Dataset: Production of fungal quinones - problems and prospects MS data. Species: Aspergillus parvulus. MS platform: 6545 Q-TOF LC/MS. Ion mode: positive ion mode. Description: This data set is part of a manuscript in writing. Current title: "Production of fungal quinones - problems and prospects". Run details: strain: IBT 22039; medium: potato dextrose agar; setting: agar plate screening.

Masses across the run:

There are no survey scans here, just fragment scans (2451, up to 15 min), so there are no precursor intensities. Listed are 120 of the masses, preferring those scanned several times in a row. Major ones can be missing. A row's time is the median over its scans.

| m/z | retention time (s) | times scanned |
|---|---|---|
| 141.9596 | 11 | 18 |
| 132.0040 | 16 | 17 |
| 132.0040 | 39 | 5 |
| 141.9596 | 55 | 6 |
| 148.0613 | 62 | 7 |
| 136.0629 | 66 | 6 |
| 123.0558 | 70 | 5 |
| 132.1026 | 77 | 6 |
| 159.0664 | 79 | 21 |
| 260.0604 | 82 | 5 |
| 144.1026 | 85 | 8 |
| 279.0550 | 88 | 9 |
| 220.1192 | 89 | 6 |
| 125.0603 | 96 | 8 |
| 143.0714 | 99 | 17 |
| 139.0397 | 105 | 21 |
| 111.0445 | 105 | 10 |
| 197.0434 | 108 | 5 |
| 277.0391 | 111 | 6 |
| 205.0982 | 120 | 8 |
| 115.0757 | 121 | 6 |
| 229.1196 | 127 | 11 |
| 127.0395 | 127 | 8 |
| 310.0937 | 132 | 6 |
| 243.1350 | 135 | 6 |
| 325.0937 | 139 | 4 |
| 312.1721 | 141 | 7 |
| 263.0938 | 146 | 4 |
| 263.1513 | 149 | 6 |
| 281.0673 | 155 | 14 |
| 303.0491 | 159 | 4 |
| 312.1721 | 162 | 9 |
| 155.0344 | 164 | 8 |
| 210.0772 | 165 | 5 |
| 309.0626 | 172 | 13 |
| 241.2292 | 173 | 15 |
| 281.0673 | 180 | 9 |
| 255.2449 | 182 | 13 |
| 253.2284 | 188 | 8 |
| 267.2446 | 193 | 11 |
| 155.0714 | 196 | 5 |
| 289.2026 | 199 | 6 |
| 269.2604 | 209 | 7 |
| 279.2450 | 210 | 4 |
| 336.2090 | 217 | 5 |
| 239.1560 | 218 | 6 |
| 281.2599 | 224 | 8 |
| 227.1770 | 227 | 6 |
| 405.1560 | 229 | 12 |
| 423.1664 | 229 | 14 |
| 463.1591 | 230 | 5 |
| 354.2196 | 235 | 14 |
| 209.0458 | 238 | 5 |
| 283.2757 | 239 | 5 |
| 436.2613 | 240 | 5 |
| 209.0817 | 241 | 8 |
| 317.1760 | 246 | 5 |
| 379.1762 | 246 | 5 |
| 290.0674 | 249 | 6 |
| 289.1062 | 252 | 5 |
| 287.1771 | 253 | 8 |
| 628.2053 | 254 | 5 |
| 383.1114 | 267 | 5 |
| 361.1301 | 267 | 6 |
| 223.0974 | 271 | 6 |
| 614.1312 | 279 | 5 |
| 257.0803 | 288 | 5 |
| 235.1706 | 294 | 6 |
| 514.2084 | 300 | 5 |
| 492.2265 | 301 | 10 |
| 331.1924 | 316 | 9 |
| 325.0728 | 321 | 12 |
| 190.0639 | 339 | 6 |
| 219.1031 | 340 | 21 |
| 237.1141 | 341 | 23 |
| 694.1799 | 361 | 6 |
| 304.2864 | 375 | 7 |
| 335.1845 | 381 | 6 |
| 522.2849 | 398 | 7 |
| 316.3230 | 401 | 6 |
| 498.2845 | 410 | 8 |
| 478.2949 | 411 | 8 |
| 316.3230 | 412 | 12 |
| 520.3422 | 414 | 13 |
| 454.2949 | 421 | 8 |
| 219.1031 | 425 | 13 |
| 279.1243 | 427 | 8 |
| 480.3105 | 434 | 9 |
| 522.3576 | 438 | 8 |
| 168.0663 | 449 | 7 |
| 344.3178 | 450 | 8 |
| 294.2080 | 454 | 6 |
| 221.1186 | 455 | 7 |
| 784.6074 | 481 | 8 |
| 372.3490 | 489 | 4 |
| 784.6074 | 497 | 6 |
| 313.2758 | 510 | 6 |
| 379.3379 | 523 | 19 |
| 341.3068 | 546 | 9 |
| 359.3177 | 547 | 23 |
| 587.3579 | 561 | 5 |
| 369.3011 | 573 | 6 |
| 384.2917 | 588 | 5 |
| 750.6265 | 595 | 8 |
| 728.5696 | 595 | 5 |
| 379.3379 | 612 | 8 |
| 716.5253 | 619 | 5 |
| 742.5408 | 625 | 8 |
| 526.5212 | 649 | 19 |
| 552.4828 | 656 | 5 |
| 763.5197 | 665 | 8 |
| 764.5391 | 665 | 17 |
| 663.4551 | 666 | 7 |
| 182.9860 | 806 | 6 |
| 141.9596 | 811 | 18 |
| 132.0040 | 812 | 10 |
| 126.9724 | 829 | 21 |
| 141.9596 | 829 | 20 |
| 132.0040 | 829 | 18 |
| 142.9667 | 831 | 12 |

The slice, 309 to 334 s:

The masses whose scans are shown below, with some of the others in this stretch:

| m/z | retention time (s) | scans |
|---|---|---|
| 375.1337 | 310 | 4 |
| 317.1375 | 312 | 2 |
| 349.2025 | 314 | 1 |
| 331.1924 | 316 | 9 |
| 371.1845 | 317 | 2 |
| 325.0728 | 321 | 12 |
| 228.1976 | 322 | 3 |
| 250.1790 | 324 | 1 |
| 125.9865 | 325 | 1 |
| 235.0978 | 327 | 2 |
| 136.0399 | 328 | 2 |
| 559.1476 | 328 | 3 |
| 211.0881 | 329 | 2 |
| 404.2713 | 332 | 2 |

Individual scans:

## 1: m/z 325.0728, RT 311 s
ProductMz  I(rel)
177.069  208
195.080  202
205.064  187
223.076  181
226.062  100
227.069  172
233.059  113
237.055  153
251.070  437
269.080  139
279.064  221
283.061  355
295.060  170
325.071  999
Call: Mass differences fit CH2O2 to 279.064. Ranked ion formulas (unconfirmed): C15H14FO7+, score 0.29.

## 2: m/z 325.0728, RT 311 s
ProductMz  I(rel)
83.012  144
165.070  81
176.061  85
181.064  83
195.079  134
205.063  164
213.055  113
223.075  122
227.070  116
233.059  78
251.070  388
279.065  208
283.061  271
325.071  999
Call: Mass differences fit C2H2O3 to 251.070. Small ions: 83.012 C4H3O2+.

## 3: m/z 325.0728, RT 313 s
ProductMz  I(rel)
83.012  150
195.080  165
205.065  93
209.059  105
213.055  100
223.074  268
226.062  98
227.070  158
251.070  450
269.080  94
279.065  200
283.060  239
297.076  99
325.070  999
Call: C18H13O6+; most likely C18H12O6 as [M+H]+. No structure assigned. Estimated probability 0.96.
Possible structures for C18H12O6 [M+H]+ (probability): SMA-76a, Cc1cc(O)cc2oc3cc4cc(=O)cc(O)c4c(O)c3c(O)c12 (0.12); O=C1c2c(O)cc(O)cc2Cc2cc3cc(O)cc(O)c3c(O)c21 (in silico) (0.09); something else (0.79)
Fragment ions: 83.012: C4H3O2+; 195.080: C14H11O+; 209.059: C14H9O2+; 223.074: C15H11O2+; 269.080: C16H13O4+; 283.060: C16H11O5+; 325.070: C18H13O6+ (precursor)

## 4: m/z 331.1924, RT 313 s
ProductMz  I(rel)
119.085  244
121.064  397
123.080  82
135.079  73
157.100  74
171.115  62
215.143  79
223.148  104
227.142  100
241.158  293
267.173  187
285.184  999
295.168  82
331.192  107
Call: Composition C20H27O4+; not identified further. Estimated probability 1.00.
Fragment ions: 119.085: C9H11+; 121.064: C8H9O+; 123.080: C8H11O+; 135.079: C9H11O+; 157.100: C12H13+; 171.115: C13H15+; 215.143: C15H19O+; 223.148: C17H19+; 227.142: C16H19O+; 241.158: C17H21O+; 267.173: C19H23O+; 285.184: C19H25O2+; 295.168: C20H23O2+; 331.192: C20H27O4+ (precursor)

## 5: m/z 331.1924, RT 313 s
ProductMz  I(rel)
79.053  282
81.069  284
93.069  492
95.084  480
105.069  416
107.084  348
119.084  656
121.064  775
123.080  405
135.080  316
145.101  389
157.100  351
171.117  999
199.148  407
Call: Composition C20H27O4+; not identified further. Estimated probability 1.00.
Fragment ions: 79.053: C6H7+; 81.069: C6H9+; 93.069: C7H9+; 95.084: C7H11+; 105.069: C8H9+; 107.084: C8H11+; 119.084: C9H11+; 121.064: C8H9O+; 123.080: C8H11O+; 135.080: C9H11O+; 145.101: C11H13+; 157.100: C12H13+

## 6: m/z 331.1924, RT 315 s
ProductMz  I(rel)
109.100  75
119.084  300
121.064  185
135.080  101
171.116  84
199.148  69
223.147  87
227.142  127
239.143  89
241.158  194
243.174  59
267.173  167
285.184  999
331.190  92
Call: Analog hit: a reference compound | CC1=C2CCC(C)C3(COC(c4ccoc4)C3=O)C2CC(=O)C1 | [M+H]+ | delta +16.0313 | +CH4. Formula C20H26O4, [M+H]+. The formula is firmer than the structure.
Fragment ions: 109.100: C8H13+; 119.084: C9H11+; 121.064: C8H9O+; 135.080: C9H11O+; 199.148: C15H19+; 223.147: C17H19+; 227.142: C16H19O+; 241.158: C17H21O+; 243.174: C17H23O+; 267.173: C19H23O+; 285.184: C19H25O2+; 331.190: C20H27O4+ (precursor)

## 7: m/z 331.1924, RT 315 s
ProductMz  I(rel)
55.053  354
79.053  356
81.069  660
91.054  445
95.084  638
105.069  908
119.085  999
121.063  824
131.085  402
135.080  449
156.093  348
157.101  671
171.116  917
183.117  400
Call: Composition C20H27O4+; not identified further. Estimated probability 1.00.
Fragment ions: 79.053: C6H7+; 81.069: C6H9+; 91.054: C7H7+; 95.084: C7H11+; 105.069: C8H9+; 119.085: C9H11+; 121.063: C8H9O+; 131.085: C10H11+; 135.080: C9H11O+; 156.093: C12H12+•; 157.101: C12H13+; 171.116: C13H15+; 183.117: C14H15+

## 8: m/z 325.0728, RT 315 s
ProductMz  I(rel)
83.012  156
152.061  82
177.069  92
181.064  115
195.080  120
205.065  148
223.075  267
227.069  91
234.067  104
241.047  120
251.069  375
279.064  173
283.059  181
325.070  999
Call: Composition C18H13O6+; not identified further. Estimated probability 0.99.
Fragment ions: 83.012: C4H3O2+; 152.061: C12H8+•; 177.069: C14H9+; 181.064: C13H9O+; 195.080: C14H11O+; 223.075: C15H11O2+; 227.069: C14H11O3+; 234.067: C16H10O2+•; 241.047: C14H9O4+; 251.069: C16H11O3+; 279.064: C17H11O4+; 283.059: C16H11O5+; 325.070: C18H13O6+ (precursor)

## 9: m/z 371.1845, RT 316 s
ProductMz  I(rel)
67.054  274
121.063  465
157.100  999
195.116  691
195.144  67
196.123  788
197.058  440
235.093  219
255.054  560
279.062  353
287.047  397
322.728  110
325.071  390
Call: Ion formula probably C20H28NaO5+. Estimated probability 0.55.
Fragment ions: 67.054: C5H7+; 121.063: C8H9O+; 157.100: C12H13+; 195.116: C15H15+; 196.123: C15H16+•; 197.058: C13H9O2+

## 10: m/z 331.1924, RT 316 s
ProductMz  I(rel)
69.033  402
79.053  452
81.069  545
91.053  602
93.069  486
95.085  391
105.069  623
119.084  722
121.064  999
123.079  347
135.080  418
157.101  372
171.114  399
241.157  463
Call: Composition C20H27O4+; not identified further. Estimated probability 1.00.
Fragment ions: 69.033: C4H5O+; 79.053: C6H7+; 81.069: C6H9+; 91.053: C7H7+; 93.069: C7H9+; 95.085: C7H11+; 105.069: C8H9+; 119.084: C9H11+; 121.064: C8H9O+; 123.079: C8H11O+; 135.080: C9H11O+; 157.101: C12H13+; 241.157: C17H21O+

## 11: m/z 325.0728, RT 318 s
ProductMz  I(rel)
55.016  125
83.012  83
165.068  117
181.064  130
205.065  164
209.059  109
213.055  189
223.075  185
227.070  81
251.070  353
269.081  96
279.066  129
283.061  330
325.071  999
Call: Mass differences fit C2H2O3 to 251.070. Small ions: 83.012 C4H3O2+.

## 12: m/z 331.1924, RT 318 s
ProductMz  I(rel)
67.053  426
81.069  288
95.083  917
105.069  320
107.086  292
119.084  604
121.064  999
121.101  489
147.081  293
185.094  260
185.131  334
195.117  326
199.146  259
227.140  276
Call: C20H27O4+; most likely C20H26O4 as [M+H]+. No structure assigned. Estimated probability 0.78.
Fragment ions: 67.053: C5H7+; 81.069: C6H9+; 105.069: C8H9+; 119.084: C9H11+; 121.064: C8H9O+; 121.101: C9H13+; 185.094: C13H13O+; 185.131: C14H17+; 199.146: C15H19+; 227.140: C16H19O+

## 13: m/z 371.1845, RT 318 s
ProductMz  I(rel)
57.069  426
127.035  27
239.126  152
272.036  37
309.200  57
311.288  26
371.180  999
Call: Ion formula probably C20H28NaO5+. Estimated probability 0.66.
Fragment ions: 57.069: C4H9+; 239.126: C13H19O4+; 371.180: C20H28NaO5+ (precursor)

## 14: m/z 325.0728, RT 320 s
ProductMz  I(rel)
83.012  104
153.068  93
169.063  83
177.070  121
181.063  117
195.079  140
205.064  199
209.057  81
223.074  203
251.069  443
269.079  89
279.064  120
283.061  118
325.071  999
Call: Mass differences fit CH2O2 to 279.064, C2H2O3 to 251.069. Ranked ion formulas (unconfirmed): C18H13O6+, score 0.85. Assuming C18H13O6+: fragment formulas: 279.064 C17H11O4+, 269.079 C16H13O4+, 251.069 C16H11O3+, 223.074 C15H11O2+, 209.057 C14H9O2+, 205.064 C15H9O+, 195.079 C14H11O+, 181.063 C13H9O+, 177.070 C14H9+, 169.063 C12H9O+, 153.068 C12H9+, 83.012 C4H3O2+. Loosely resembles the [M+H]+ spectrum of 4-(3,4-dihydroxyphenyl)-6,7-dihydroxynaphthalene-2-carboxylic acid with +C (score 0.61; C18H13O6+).

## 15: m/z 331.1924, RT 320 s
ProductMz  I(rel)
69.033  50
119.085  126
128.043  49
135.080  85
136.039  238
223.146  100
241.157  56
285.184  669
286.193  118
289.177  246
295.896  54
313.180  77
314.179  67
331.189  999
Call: C20H27O4+; most likely C20H26O4 as [M+H]+. No structure assigned. Estimated probability 0.89.
Possible structures for C20H26O4 [M+H]+ (probability): Carnosol, CC(C)c1cc2c(c(O)c1O)C13CCCC(C)(C)C1CC2OC3=O (0.15); something else (0.85)
Fragment ions: 69.033: C4H5O+; 119.085: C9H11+; 135.080: C9H11O+; 223.146: C17H19+; 241.157: C17H21O+; 285.184: C19H25O2+; 289.177: C18H25O3+; 331.189: C20H27O4+ (precursor)

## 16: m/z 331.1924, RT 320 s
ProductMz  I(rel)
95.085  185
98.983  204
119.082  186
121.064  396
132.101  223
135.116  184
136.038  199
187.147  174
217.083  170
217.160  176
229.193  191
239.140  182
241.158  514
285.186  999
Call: Composition C20H27O4+; not identified further.

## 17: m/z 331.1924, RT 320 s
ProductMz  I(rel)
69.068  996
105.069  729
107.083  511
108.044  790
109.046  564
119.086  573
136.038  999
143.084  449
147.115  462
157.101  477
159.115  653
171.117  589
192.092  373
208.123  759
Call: C20H27O4+; most likely C20H26O4 as [M+H]+. No structure assigned.

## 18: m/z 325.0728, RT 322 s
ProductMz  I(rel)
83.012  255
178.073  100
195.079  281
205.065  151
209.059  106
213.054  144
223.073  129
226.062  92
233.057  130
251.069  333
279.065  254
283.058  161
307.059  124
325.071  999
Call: C18H13O6+; most likely C18H12O6 as [M+H]+. No structure assigned. Estimated probability 0.93.
Possible structures for C18H12O6 [M+H]+ (probability): SMA-76a, Cc1cc(O)cc2oc3cc4cc(=O)cc(O)c4c(O)c3c(O)c12 (0.12); O=C1c2c(O)cc(O)cc2Cc2cc3cc(O)cc(O)c3c(O)c21 (in silico) (0.09); something else (0.79)
Fragment ions: 83.012: C4H3O2+; 195.079: C14H11O+; 209.059: C14H9O2+; 213.054: C13H9O3+; 223.073: C15H11O2+; 226.062: C14H10O3+•; 233.057: C16H9O2+; 251.069: C16H11O3+; 279.065: C17H11O4+; 283.058: C16H11O5+; 307.059: C18H11O5+; 325.071: C18H13O6+ (precursor)

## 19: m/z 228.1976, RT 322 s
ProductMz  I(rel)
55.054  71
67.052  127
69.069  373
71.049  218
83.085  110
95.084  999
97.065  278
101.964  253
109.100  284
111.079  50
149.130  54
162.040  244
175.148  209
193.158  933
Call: Composition C13H26NO2+; not identified further. Estimated probability 0.99.
Fragment ions: 55.054: C4H7+; 69.069: C5H9+; 71.049: C4H7O+; 83.085: C6H11+; 95.084: C7H11+; 97.065: C6H9O+; 109.100: C8H13+; 111.079: C7H11O+; 193.158: C13H21O+

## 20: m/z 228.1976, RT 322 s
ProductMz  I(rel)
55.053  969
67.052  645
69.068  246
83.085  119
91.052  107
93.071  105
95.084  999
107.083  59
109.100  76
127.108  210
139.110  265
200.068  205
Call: Composition C13H26NO2+; not identified further. This scan alone may not settle the call. Some main peaks are unassigned, so the spectrum may be mixed.

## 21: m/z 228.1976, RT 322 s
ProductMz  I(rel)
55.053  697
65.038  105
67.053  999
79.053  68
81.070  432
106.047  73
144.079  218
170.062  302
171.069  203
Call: Composition C13H26NO2+; not identified further. Some main peaks are unassigned, so the spectrum may be mixed.

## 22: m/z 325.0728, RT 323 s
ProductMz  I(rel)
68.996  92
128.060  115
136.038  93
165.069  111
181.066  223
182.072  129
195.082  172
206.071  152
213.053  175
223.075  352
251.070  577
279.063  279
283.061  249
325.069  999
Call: C18H13O6+; most likely C18H12O6 as [M+H]+. No structure assigned. Estimated probability 0.92.
Possible structures for C18H12O6 [M+H]+ (probability): SMA-76a, Cc1cc(O)cc2oc3cc4cc(=O)cc(O)c4c(O)c3c(O)c12 (0.12); O=C1c2c(O)cc(O)cc2Cc2cc3cc(O)cc(O)c3c(O)c21 (in silico) (0.09); something else (0.79)
Fragment ions: 68.996: C3HO2+; 128.060: C10H8+•; 165.069: C13H9+; 182.072: C13H10O+•; 206.071: C15H10O+•; 213.053: C13H9O3+; 223.075: C15H11O2+; 251.070: C16H11O3+; 279.063: C17H11O4+; 325.069: C18H13O6+ (precursor)

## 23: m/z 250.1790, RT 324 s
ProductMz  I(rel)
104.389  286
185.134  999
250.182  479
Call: Composition C13H25NNaO2+; not identified further. Another ion of the same compound would help confirm this. Some main peaks are unassigned, so the spectrum may be mixed.

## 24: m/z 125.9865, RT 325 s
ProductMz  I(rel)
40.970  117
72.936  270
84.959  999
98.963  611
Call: Reads as inorganic or metal-containing ion. Estimated probability 0.65.

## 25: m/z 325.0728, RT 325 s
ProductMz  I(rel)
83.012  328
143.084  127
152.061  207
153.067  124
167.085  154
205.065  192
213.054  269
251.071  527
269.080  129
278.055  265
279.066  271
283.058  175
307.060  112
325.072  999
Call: Mass differences fit C2H2O to 283.058. Small ions: 143.084 C11H11+, 83.012 C4H3O2+.

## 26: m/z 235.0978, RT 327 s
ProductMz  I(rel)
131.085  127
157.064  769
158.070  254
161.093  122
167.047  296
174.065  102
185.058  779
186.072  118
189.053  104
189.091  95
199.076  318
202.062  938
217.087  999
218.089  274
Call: C13H15O4+; most likely C13H14O4 as [M+H]+. No structure assigned. This scan alone may not settle the call. Estimated probability 0.90.
Fragment ions: 131.085: C10H11+; 157.064: C11H9O+; 167.047: C12H7O+; 174.065: C11H10O2+•; 185.058: C12H9O2+; 189.053: C11H9O3+; 202.062: C12H10O3+•

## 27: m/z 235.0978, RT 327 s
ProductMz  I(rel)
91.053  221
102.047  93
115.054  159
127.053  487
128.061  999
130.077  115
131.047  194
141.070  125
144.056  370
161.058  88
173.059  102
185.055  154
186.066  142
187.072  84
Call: C13H15O4+; most likely C13H14O4 as [M+H]+. No structure assigned. Estimated probability 0.92.
Fragment ions: 91.053: C7H7+; 127.053: C10H7+; 128.061: C10H8+•; 130.077: C10H10+•; 141.070: C11H9+; 144.056: C10H8O+•; 161.058: C10H9O2+; 173.059: C11H9O2+; 186.066: C12H10O2+•

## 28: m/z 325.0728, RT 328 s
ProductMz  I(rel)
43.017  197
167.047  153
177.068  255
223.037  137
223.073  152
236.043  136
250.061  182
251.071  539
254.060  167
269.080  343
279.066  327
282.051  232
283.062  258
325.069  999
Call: Ion formula probably C18H13O6+.

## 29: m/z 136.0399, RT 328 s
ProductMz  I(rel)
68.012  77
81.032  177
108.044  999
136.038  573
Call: C7H6NO2+; most likely C7H5NO2 as [M+H]+. No structure assigned. Estimated probability 0.90.
Fragment ions: 68.012: C3H2NO+; 108.044: C6H6NO+; 136.038: C7H6NO2+ (precursor)

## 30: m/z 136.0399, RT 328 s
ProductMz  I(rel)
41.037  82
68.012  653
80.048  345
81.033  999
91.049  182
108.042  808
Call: Composition C7H6NO2+; not identified further. Estimated probability 1.00.
Fragment ions: 68.012: C3H2NO+; 80.048: C5H6N+; 81.033: C5H5O+

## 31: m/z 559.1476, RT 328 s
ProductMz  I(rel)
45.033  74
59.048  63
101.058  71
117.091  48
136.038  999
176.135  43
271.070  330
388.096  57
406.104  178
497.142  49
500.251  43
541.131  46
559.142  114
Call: Small ions: 59.048 C3H7O+, 45.033 C2H5O+.

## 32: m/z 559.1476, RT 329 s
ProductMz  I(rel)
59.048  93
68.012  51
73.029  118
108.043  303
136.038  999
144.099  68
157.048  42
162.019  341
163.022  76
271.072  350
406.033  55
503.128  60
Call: Small ions: 68.012 C3H2NO+, 59.048 C3H7O+.

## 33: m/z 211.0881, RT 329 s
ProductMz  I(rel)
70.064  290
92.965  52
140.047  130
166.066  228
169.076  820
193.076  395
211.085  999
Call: [M+H]+ of C13H10N2O, probably 1-acetyl beta carboline, CC(=O)c1nccc2c1[nH]c1ccccc12. Estimated probability 0.89.
Possible structures for C13H10N2O [M+H]+ (probability): 1-acetyl beta carboline, CC(=O)c1nccc2c1[nH]c1ccccc12 (0.89); something else (0.11)
Fragment ions: 140.047: C10H6N+; 169.076: C11H9N2+; 211.085: C13H11N2O+ (precursor)

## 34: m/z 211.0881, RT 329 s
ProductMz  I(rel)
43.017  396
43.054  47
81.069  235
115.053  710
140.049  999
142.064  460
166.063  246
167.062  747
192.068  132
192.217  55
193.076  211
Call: C13H11N2O+; most likely C13H10N2O as [M+H]+. No structure assigned. Estimated probability 0.77.
Possible structures for C13H10N2O [M+H]+ (probability): 1-(1H-perimidin-2-yl)ethanone, CC(=O)C1=Nc2cccc3cccc(c23)N1 (0.16); 1-acetyl beta carboline, CC(=O)c1nccc2c1[nH]c1ccccc12 (0.11); something else (0.73)
Fragment ions: 43.017: C2H3O+; 115.053: C9H7+; 140.049: C10H6N+; 142.064: C10H8N+; 193.076: C13H9N2+

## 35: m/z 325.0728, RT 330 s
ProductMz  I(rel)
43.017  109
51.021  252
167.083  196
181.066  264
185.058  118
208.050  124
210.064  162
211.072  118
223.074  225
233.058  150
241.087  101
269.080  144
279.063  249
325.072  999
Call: Mass differences fit CH2O2 to 279.063. Small ions: 43.017 C2H3O+.

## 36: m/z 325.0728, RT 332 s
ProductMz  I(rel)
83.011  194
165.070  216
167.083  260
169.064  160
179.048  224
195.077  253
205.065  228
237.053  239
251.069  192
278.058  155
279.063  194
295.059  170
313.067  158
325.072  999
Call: Mass differences fit CH2O to 295.059, CH2O2 to 279.063, C2H2O3 to 251.069.

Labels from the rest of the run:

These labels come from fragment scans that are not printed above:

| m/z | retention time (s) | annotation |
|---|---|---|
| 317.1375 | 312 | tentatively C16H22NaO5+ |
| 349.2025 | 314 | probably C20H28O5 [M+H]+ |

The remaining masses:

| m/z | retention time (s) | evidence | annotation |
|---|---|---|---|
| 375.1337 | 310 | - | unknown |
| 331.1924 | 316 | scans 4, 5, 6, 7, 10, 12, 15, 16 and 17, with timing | probably [M+H-H2O]+ of the molecule that gives 349.2025 (C20H28O5) |
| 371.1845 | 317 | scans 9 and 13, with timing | probably [M+Na]+ of the molecule that gives 349.2025 (C20H28O5) |
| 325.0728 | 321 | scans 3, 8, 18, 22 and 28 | probably C18H12O6 [M+H]+ |
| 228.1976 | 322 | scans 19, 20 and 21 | C13H26NO2+ |
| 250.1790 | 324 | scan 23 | probably C13H25NNaO2+ (the spectrum may be mixed) |
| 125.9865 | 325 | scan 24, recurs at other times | probably an inorganic or metal-containing ion (perhaps background, or a peak's tail) |
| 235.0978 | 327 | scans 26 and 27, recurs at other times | probably C13H14O4 [M+H]+ (perhaps background, or a peak's tail) |
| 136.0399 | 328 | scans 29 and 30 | probably C7H5NO2 [M+H]+ |
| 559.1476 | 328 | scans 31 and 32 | unknown |
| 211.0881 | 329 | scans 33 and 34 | likely 1-acetyl beta carboline, C13H10N2O [M+H]+ |
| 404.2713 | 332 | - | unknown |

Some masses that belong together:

- At 314 s, 3 masses probably come from one molecule, C20H28O5: 349.2025 [M+H]+, 371.1845 [M+Na]+ and 331.1924 [M+H-H2O]+.